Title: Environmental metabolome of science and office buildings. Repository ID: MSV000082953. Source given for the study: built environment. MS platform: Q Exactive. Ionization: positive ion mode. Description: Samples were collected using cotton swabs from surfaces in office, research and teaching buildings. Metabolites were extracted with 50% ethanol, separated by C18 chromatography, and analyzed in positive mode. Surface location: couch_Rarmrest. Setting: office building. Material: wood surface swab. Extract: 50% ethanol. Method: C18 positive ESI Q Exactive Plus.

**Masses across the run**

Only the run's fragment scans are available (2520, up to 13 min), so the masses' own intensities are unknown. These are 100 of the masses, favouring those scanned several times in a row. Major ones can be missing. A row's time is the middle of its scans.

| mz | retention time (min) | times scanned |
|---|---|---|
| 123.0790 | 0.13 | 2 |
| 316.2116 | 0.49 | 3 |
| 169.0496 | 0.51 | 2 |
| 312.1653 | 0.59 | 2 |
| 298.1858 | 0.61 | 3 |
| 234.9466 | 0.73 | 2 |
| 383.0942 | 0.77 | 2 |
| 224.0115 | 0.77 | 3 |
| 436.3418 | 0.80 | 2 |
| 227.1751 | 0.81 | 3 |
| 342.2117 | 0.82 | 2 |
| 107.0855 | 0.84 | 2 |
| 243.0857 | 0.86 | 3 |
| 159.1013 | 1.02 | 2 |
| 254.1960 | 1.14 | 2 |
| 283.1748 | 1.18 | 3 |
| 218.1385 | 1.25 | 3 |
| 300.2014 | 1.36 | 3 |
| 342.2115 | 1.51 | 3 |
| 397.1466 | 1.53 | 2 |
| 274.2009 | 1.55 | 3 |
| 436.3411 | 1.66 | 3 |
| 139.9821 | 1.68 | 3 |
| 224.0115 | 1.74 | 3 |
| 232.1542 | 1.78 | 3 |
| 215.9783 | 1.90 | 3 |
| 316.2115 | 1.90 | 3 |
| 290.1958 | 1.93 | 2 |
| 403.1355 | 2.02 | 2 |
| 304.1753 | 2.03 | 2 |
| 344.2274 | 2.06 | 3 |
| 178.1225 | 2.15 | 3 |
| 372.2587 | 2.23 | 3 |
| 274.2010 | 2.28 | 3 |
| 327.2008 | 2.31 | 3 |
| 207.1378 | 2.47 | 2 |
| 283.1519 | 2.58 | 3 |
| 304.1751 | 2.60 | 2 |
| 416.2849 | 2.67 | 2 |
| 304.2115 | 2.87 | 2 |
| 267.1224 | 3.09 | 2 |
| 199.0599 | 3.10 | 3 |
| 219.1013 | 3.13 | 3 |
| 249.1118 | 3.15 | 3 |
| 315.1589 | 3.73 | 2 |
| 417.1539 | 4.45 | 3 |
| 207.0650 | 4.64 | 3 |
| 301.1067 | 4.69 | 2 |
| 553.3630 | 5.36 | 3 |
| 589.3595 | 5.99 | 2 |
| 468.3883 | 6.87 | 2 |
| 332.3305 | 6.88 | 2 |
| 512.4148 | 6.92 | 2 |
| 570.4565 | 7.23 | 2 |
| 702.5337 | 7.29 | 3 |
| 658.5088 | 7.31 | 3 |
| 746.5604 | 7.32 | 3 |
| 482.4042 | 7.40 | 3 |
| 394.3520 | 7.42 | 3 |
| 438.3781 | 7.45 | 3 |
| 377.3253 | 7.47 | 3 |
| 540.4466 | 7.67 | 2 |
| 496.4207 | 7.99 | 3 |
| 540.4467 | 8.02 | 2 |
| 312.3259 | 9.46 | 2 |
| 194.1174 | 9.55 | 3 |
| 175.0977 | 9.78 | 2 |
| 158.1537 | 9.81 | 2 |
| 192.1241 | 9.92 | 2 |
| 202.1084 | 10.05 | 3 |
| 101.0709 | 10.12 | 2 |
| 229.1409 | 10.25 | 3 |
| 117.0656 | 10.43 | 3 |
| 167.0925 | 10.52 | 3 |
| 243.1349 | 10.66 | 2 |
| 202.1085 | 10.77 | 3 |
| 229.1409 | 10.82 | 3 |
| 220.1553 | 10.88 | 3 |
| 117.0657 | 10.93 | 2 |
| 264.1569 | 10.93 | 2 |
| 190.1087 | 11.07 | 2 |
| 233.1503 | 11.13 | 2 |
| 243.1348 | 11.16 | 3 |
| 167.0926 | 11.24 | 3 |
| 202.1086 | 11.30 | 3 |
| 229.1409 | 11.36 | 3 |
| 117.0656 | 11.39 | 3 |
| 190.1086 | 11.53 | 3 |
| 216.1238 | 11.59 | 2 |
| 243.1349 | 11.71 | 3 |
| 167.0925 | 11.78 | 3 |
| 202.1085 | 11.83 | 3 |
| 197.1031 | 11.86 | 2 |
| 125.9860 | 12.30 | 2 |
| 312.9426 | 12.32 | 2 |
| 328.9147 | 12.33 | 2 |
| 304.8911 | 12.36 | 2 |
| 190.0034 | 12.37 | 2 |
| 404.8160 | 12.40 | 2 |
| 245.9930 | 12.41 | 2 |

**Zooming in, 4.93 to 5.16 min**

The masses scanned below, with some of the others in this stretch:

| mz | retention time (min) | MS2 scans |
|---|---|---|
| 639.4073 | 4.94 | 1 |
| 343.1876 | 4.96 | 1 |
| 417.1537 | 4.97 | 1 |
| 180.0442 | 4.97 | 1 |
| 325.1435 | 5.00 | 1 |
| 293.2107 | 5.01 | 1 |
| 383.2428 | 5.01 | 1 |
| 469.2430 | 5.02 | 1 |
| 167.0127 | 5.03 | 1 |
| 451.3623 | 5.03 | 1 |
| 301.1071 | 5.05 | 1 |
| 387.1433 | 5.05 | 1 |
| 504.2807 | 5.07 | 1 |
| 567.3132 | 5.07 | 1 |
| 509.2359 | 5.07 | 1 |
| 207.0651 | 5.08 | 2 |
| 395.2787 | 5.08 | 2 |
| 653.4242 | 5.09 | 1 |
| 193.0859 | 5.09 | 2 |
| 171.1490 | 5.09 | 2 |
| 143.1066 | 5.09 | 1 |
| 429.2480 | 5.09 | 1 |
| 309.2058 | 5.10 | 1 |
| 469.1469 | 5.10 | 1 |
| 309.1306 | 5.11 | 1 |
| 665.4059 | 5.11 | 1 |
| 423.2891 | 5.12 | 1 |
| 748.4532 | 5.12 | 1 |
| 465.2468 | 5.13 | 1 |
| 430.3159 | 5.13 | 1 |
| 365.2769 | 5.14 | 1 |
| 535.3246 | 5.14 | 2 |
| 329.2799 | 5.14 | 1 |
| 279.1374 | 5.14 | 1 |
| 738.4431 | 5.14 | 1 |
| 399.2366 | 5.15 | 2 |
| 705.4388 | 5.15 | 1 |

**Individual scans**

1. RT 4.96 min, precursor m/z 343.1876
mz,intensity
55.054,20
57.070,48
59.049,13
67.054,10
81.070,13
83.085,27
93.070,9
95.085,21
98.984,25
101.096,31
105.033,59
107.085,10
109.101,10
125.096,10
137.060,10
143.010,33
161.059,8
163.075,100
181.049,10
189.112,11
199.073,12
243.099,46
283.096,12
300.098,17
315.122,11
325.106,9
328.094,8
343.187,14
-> C14H32O7P+; most likely C14H31O7P as [M+H]+. No structure assigned. Confidence 0.75.
Fragment ions:
- 55.054 C4H7+
- 57.070 C4H9+
- 59.049 C3H7O+
- 67.054 C5H7+
- 81.070 C6H9+
- 83.085 C6H11+
- 93.070 C7H9+
- 95.085 C7H11+
- 98.984 H4O4P+
- 101.096 C6H13O+
- 105.033 C7H5O+
- 107.085 C8H11+
- 109.101 C8H13+
- 125.096 C8H13O+
- 137.060 C8H9O2+
- 143.010 C2H8O5P+
- 161.059 C10H9O2+
- 163.075 C10H11O2+
- 189.112 C9H17O4+
- 199.073 C6H16O5P+
- 243.099 C8H20O6P+
- 343.187 C14H32O7P+ (precursor)

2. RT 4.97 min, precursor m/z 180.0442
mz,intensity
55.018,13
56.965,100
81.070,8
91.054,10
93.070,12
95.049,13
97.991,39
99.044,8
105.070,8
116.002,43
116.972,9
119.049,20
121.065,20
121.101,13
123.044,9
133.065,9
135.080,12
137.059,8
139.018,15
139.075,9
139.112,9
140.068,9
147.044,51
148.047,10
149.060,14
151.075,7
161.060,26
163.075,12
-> By mass alone: 105.070 C8H9+, 55.018 C3H3O+.

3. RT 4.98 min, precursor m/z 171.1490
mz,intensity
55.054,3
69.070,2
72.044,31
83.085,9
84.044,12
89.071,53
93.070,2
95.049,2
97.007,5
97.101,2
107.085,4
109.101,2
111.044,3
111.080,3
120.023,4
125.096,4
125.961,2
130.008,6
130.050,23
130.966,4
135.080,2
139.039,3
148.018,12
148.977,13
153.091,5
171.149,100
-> C9H19N2O+; most likely C9H18N2O as [M+H]+. No structure assigned. Confidence 0.90.
Possible structures for C9H18N2O [M+H]+ (probability):
- 3-Cyclohexyl-1,1-dimethylurea, CN(C)C(=O)NC1CCCCC1: 0.14
- not listed: 0.86
Fragment ions:
- 55.054 C4H7+
- 69.070 C5H9+
- 72.044 C3H6NO+ (loss of C6H13N)
- 83.085 C6H11+ (loss of C3H8N2O)
- 84.044 C4H6NO+ (loss of C5H13N)
- 89.071 C3H9N2O+ (loss of C6H10)
- 107.085 C8H11+
- 109.101 C8H13+ (loss of CH6N2O)
- 111.080 C7H11O+ (loss of C2H8N2)
- 125.096 C8H13O+ (loss of CH6N2)
- 171.149 C9H19N2O+ (precursor)

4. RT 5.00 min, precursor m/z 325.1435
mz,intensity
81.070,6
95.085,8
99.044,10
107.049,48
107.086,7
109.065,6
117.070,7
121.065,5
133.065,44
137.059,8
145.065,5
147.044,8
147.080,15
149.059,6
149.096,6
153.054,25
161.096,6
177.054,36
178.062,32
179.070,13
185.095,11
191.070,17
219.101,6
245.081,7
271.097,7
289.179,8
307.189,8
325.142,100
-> Ion formula probably C20H21O4+. A better scan would help confirm this. Confidence 0.90.
Fragment ions:
- 81.070 C6H9+
- 95.085 C7H11+
- 99.044 C5H7O2+
- 107.049 C7H7O+
- 107.086 C8H11+
- 109.065 C7H9O+
- 117.070 C9H9+
- 121.065 C8H9O+
- 133.065 C9H9O+
- 137.059 C8H9O2+
- 145.065 C10H9O+
- 147.044 C9H7O2+
- 147.080 C10H11O+
- 149.059 C9H9O2+
- 149.096 C10H13O+
- 153.054 C8H9O3+
- 161.096 C11H13O+
- 177.054 C10H9O3+
- 178.062 C10H10O3+•
- 179.070 C10H11O3+
- 185.095 C13H13O+
- 191.070 C11H11O3+
- 219.101 C13H15O3+
- 245.081 C14H13O4+ (loss of C6H8)
- 271.097 C16H15O4+ (loss of C4H6)
- 325.142 C20H21O4+ (precursor)

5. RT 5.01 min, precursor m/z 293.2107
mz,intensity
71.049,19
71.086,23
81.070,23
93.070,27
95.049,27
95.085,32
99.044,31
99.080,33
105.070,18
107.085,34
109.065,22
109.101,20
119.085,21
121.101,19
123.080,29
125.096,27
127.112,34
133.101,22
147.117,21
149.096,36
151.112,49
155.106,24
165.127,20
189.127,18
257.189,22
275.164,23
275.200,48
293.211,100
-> Tentatively the lipid FA 18:4;O (C18H28O3, [M+H]+). Confidence 0.59.
Fragment ions:
- 71.049 C4H7O+
- 71.086 C5H11+
- 81.070 C6H9+
- 93.070 C7H9+
- 95.049 C6H7O+
- 95.085 C7H11+
- 99.044 C5H7O2+
- 99.080 C6H11O+
- 105.070 C8H9+
- 107.085 C8H11+
- 109.065 C7H9O+
- 109.101 C8H13+
- 119.085 C9H11+
- 121.101 C9H13+
- 123.080 C8H11O+
- 125.096 C8H13O+
- 127.112 C8H15O+
- 133.101 C10H13+
- 147.117 C11H15+
- 149.096 C10H13O+
- 151.112 C10H15O+
- 155.106 C9H15O2+
- 165.127 C11H17O+
- 189.127 C13H17O+
- 257.189 C18H25O+ (loss of 2 H2O)
- 275.200 C18H27O2+ (loss of H2O)
- 293.211 C18H29O3+ (precursor)

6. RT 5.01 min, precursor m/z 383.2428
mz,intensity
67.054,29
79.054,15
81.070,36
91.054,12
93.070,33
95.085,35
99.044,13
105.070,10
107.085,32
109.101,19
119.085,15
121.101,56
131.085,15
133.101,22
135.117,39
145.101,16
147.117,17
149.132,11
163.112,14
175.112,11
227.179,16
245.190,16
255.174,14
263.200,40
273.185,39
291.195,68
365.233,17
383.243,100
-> Ion formula probably C21H35O6+. Confidence 0.74.
Fragment ions:
- 67.054 C5H7+
- 79.054 C6H7+
- 81.070 C6H9+
- 91.054 C7H7+
- 93.070 C7H9+
- 95.085 C7H11+
- 99.044 C5H7O2+
- 105.070 C8H9+
- 107.085 C8H11+
- 109.101 C8H13+
- 119.085 C9H11+
- 121.101 C9H13+
- 131.085 C10H11+
- 133.101 C10H13+
- 135.117 C10H15+
- 145.101 C11H13+
- 147.117 C11H15+
- 149.132 C11H17+
- 163.112 C11H15O+
- 175.112 C12H15O+
- 245.190 C17H25O+
- 255.174 C18H23O+
- 263.200 C17H27O2+
- 273.185 C18H25O2+
- 291.195 C18H27O3+ (loss of C3H8O3)
- 365.233 C21H33O5+ (loss of H2O)
- 383.243 C21H35O6+ (precursor)

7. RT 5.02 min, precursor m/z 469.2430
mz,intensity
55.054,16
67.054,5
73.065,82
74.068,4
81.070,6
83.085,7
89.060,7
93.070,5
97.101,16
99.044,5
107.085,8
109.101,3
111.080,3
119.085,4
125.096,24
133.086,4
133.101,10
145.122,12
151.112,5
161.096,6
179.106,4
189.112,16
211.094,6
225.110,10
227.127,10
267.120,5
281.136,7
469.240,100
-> Ion formula probably C24H37O9+. Another ion of the same compound would help confirm this. Confidence 0.56.
Fragment ions:
- 55.054 C4H7+
- 67.054 C5H7+
- 73.065 C4H9O+
- 81.070 C6H9+
- 83.085 C6H11+
- 89.060 C4H9O2+
- 93.070 C7H9+
- 97.101 C7H13+
- 99.044 C5H7O2+
- 107.085 C8H11+
- 109.101 C8H13+
- 111.080 C7H11O+
- 119.085 C9H11+
- 125.096 C8H13O+
- 133.086 C6H13O3+
- 133.101 C10H13+
- 145.122 C8H17O2+
- 151.112 C10H15O+
- 161.096 C11H13O+
- 179.106 C11H15O2+
- 189.112 C9H17O4+
- 227.127 C12H19O4+
- 469.240 C24H37O9+ (precursor)

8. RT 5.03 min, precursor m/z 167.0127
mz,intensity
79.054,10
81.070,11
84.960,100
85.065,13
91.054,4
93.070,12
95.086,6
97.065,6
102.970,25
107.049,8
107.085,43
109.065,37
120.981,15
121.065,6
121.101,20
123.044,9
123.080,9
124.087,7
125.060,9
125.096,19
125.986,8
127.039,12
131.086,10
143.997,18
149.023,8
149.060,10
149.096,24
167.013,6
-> Reads as inorganic or metal-containing ion. A better scan would help confirm this. Confidence 0.78.

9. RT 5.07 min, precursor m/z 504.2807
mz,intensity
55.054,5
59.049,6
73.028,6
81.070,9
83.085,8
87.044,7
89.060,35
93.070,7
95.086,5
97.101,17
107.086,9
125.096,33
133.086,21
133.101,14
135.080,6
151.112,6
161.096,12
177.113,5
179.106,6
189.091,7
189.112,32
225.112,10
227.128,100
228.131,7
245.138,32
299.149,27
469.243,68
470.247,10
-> C24H42NO10+; most likely C24H38O10 as [M+NH4]+. No structure assigned. A better scan would help confirm this. Confidence 0.83.
Fragment ions:
- 55.054 C4H7+
- 59.049 C3H7O+
- 73.028 C3H5O2+
- 81.070 C6H9+
- 83.085 C6H11+
- 87.044 C4H7O2+
- 89.060 C4H9O2+
- 93.070 C7H9+
- 95.086 C7H11+
- 97.101 C7H13+
- 107.086 C8H11+
- 125.096 C8H13O+
- 133.086 C6H13O3+
- 133.101 C10H13+
- 135.080 C9H11O+
- 151.112 C10H15O+
- 161.096 C11H13O+
- 177.113 C8H17O4+
- 179.106 C11H15O2+
- 189.091 C12H13O2+
- 189.112 C9H17O4+
- 225.112 C12H17O4+
- 227.128 C12H19O4+
- 245.138 C12H21O5+
- 299.149 C15H23O6+
- 469.243 C24H37O9+ (loss of H2O + NH3)

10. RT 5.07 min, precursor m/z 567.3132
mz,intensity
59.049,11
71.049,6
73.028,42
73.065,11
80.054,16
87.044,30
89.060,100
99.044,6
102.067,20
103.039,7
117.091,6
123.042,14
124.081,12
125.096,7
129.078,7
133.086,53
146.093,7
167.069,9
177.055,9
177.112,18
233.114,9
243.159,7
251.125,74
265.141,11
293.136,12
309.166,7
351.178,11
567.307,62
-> By mass alone: 133.086 C6H13O3+, 125.096 C8H13O+, 117.091 C6H13O2+, 103.039 C4H7O3+, 99.044 C5H7O2+, 89.060 C4H9O2+, 87.044 C4H7O2+, 73.065 C4H9O+, 73.028 C3H5O2+, 71.049 C4H7O+, 59.049 C3H7O+.

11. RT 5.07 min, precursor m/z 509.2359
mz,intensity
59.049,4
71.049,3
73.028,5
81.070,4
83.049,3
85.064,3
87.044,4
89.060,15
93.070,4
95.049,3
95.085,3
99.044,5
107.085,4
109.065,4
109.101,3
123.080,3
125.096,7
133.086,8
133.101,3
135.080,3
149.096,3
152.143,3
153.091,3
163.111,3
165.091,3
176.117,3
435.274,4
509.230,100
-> Comes out with scan 9, and together they fit one molecule, C24H38O10, as [M+NH4]+ there and [M+Na]+ here. Without that clue: By mass alone: 165.091 C10H13O2+, 163.111 C11H15O+, 153.091 C9H13O2+, 152.143 C10H18N+, 149.096 C10H13O+, 135.080 C9H11O+, 133.101 C10H13+, 133.086 C6H13O3+, 125.096 C8H13O+, 123.080 C8H11O+, 109.101 C8H13+, 109.065 C7H9O+, 107.085 C8H11+, 99.044 C5H7O2+, 95.085 C7H11+, 95.049 C6H7O+, 93.070 C7H9+, 89.060 C4H9O2+, 87.044 C4H7O2+, 85.064 C5H9O+, 83.049 C5H7O+, 81.070 C6H9+, 73.028 C3H5O2+, 71.049 C4H7O+, 59.049 C3H7O+.

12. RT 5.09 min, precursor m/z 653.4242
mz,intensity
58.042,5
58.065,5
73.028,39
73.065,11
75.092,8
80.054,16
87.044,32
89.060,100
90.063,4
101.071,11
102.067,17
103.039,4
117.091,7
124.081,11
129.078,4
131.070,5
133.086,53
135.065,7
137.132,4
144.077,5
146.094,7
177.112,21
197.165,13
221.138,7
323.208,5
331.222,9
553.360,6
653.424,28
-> By mass alone: 135.065 C5H11O4+, 133.086 C6H13O3+, 117.091 C6H13O2+, 101.071 C4H9N2O+, 89.060 C4H9O2+, 87.044 C4H7O2+, 75.092 C3H11N2+, 73.065 C4H9O+, 73.028 C3H5O2+.

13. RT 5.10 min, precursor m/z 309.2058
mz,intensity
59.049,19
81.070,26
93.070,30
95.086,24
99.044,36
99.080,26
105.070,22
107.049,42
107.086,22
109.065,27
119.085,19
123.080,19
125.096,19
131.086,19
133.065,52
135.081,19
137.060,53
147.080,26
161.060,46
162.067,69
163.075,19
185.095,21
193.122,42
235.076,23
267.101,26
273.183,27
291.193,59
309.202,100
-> C18H29O4+; most likely C18H28O4 as [M+H]+. No structure assigned. Confidence 0.78.
Fragment ions:
- 59.049 C3H7O+
- 81.070 C6H9+
- 93.070 C7H9+
- 95.086 C7H11+
- 99.044 C5H7O2+
- 99.080 C6H11O+
- 105.070 C8H9+
- 107.049 C7H7O+
- 107.086 C8H11+
- 109.065 C7H9O+
- 119.085 C9H11+
- 123.080 C8H11O+
- 125.096 C8H13O+
- 131.086 C10H11+
- 133.065 C9H9O+
- 135.081 C9H11O+
- 137.060 C8H9O2+
- 147.080 C10H11O+
- 161.060 C10H9O2+
- 162.067 C10H10O2+•
- 163.075 C10H11O2+
- 193.122 C12H17O2+
- 309.202 C18H29O4+ (precursor)

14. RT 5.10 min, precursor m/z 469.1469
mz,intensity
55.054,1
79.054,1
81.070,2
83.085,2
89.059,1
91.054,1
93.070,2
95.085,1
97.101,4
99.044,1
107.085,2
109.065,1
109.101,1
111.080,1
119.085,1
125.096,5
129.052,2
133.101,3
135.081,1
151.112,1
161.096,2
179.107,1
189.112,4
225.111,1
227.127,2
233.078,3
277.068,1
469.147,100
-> Ion formula probably C23H26NaO9+. Confidence 0.67.
Fragment ions:
- 55.054 C4H7+
- 79.054 C6H7+
- 81.070 C6H9+
- 83.085 C6H11+
- 89.059 C4H9O2+
- 91.054 C7H7+
- 93.070 C7H9+
- 95.085 C7H11+
- 97.101 C7H13+
- 99.044 C5H7O2+
- 107.085 C8H11+
- 109.065 C7H9O+
- 109.101 C8H13+
- 111.080 C7H11O+
- 119.085 C9H11+
- 125.096 C8H13O+
- 129.052 C4H10NaO3+
- 133.101 C10H13+
- 135.081 C9H11O+
- 151.112 C10H15O+
- 161.096 C11H13O+
- 179.107 C11H15O2+
- 189.112 C9H17O4+
- 227.127 C12H19O4+
- 233.078 C11H14NaO4+
- 277.068 C12H14NaO6+
- 469.147 C23H26NaO9+ (precursor)

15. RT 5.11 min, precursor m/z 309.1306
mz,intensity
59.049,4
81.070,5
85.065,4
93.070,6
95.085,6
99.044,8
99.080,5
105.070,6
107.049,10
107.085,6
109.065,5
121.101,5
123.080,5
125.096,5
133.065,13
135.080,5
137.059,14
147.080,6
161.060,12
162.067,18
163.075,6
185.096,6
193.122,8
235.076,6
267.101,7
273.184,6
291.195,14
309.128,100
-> By mass alone: 137.059 C8H9O2+, 135.080 C9H11O+, 125.096 C8H13O+, 123.080 C8H11O+, 121.101 C9H13+, 109.065 C7H9O+, 107.085 C8H11+, 107.049 C7H7O+, 105.070 C8H9+, 99.080 C6H11O+, 99.044 C5H7O2+, 95.085 C7H11+, 93.070 C7H9+, 85.065 C5H9O+, 81.070 C6H9+, 59.049 C3H7O+.

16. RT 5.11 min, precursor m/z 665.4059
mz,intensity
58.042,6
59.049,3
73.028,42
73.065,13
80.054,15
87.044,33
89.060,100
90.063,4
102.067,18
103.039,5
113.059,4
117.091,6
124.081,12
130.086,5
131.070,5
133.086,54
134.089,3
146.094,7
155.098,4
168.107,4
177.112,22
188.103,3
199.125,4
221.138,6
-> By mass alone: 133.086 C6H13O3+, 117.091 C6H13O2+, 103.039 C4H7O3+, 89.060 C4H9O2+, 87.044 C4H7O2+, 73.065 C4H9O+, 73.028 C3H5O2+.

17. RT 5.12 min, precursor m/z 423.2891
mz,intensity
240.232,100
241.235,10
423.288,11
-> [M+H]+ of C20H42N2O5S; probably CCCCCCCCCCCC(=O)NCCC[N+](C)(C)CC(O)CS(=O)(=O)[O-] or a near isomer. Confidence 0.77. Likely class: Fatty Acyls.
Fragment ions:
- 240.232 C15H30NO+
- 423.288 C20H43N2O5S+ (precursor)

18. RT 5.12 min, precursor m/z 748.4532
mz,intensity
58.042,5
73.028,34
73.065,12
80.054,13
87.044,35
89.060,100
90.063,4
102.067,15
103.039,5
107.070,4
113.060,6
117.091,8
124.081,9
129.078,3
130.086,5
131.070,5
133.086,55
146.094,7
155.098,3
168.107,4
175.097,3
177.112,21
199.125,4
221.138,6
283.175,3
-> By mass alone: 133.086 C6H13O3+, 131.070 C6H11O3+, 117.091 C6H13O2+, 113.060 C6H9O2+, 89.060 C4H9O2+, 87.044 C4H7O2+, 73.065 C4H9O+, 73.028 C3H5O2+.

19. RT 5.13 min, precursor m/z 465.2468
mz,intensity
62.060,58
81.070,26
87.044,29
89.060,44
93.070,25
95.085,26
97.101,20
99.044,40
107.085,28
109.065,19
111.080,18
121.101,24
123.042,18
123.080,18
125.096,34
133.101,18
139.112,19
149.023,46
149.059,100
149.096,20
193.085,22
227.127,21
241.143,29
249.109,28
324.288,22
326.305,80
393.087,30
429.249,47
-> By mass alone: 149.096 C10H13O+, 139.112 C9H15O+, 133.101 C10H13+, 125.096 C8H13O+, 123.080 C8H11O+, 121.101 C9H13+, 111.080 C7H11O+, 109.065 C7H9O+, 107.085 C8H11+, 99.044 C5H7O2+, 97.101 C7H13+, 95.085 C7H11+, 93.070 C7H9+, 89.060 C4H9O2+, 87.044 C4H7O2+, 81.070 C6H9+, 62.060 C2H8NO+.

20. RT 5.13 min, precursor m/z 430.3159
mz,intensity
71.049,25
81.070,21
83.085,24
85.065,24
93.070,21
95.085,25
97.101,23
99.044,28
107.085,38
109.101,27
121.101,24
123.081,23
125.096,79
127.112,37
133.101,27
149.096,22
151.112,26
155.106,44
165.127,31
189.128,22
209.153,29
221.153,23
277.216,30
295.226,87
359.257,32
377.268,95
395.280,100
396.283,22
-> C23H44NO6+; most likely C23H40O6 as [M+NH4]+. No structure assigned. Confidence 0.88.
Fragment ions:
- 71.049 C4H7O+
- 81.070 C6H9+
- 83.085 C6H11+
- 85.065 C5H9O+
- 93.070 C7H9+
- 95.085 C7H11+
- 97.101 C7H13+
- 99.044 C5H7O2+
- 107.085 C8H11+
- 109.101 C8H13+
- 121.101 C9H13+
- 123.081 C8H11O+
- 125.096 C8H13O+
- 127.112 C8H15O+
- 133.101 C10H13+
- 149.096 C10H13O+
- 151.112 C10H15O+
- 155.106 C9H15O2+
- 165.127 C11H17O+
- 189.128 C13H17O+
- 209.153 C13H21O2+
- 221.153 C14H21O2+
- 295.226 C18H31O3+
- 359.257 C23H35O3+
- 377.268 C23H37O4+ (loss of 2 H2O + NH3)
- 395.280 C23H39O5+ (loss of H2O + NH3)

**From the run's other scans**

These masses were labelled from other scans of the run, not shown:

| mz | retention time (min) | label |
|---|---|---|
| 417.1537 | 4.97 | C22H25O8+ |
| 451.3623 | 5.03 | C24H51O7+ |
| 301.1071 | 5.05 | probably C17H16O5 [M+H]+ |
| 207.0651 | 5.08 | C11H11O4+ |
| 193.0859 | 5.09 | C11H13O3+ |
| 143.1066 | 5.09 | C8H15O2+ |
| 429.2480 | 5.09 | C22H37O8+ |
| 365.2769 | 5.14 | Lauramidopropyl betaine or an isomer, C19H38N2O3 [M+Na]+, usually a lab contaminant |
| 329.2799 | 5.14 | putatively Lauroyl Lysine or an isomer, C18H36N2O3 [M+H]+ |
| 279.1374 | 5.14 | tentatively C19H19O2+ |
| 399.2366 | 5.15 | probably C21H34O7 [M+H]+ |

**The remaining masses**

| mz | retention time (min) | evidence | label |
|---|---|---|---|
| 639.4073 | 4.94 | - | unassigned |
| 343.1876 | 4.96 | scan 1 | probably C14H31O7P [M+H]+ |
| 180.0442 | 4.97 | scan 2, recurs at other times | unassigned (perhaps background, or a peak's tail) |
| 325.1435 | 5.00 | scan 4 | tentatively C20H21O4+ |
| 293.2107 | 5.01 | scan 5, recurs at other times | tentatively FA 18:4;O, C18H28O3 [M+H]+ (perhaps background, or a peak's tail) |
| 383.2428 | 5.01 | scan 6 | tentatively C21H35O6+ |
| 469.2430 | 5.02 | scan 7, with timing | probably [M+H-H2O]+ of the molecule that gives 504.2807 (C24H38O10) |
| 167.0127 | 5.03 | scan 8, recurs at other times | probably an inorganic or metal-containing ion (perhaps background, or a peak's tail) |
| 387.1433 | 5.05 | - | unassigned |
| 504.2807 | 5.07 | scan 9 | probably C24H38O10 [M+NH4]+ |
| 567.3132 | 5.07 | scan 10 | unassigned |
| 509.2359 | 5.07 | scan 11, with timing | probably [M+Na]+ of the molecule that gives 504.2807 (C24H38O10) |
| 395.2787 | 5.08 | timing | probably [M+H-H2O]+ of the molecule that gives 430.3159 (C23H40O6) |
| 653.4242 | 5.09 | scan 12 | unassigned |
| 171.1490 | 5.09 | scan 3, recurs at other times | probably C9H18N2O [M+H]+ (perhaps background, or a peak's tail) |
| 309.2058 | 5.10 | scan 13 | probably C18H28O4 [M+H]+ |
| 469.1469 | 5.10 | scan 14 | tentatively C23H26NaO9+ |
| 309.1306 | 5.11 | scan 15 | unassigned |
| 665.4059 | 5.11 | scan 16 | unassigned |
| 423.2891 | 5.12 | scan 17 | likely CCCCCCCCCCCC(=O)NCCC[N+](C)(C)CC(O)CS(=O)(=O)[O-] or an isomer, C20H42N2O5S [M+H]+, usually a lab contaminant |
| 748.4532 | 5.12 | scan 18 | unassigned |
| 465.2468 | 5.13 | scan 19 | unassigned |
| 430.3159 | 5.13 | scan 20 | probably C23H40O6 [M+NH4]+ |
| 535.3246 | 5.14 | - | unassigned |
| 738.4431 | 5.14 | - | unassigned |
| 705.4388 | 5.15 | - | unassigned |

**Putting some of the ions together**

- At 5.07 min, 3 masses probably come from one molecule, C24H38O10: 504.2807 [M+NH4]+, 509.2359 [M+Na]+ and 469.2430 [M+H-H2O]+.
- At 5.13 min, 2 masses probably come from one molecule, C23H40O6: 430.3159 [M+NH4]+ and 395.2787 [M+H-H2O]+.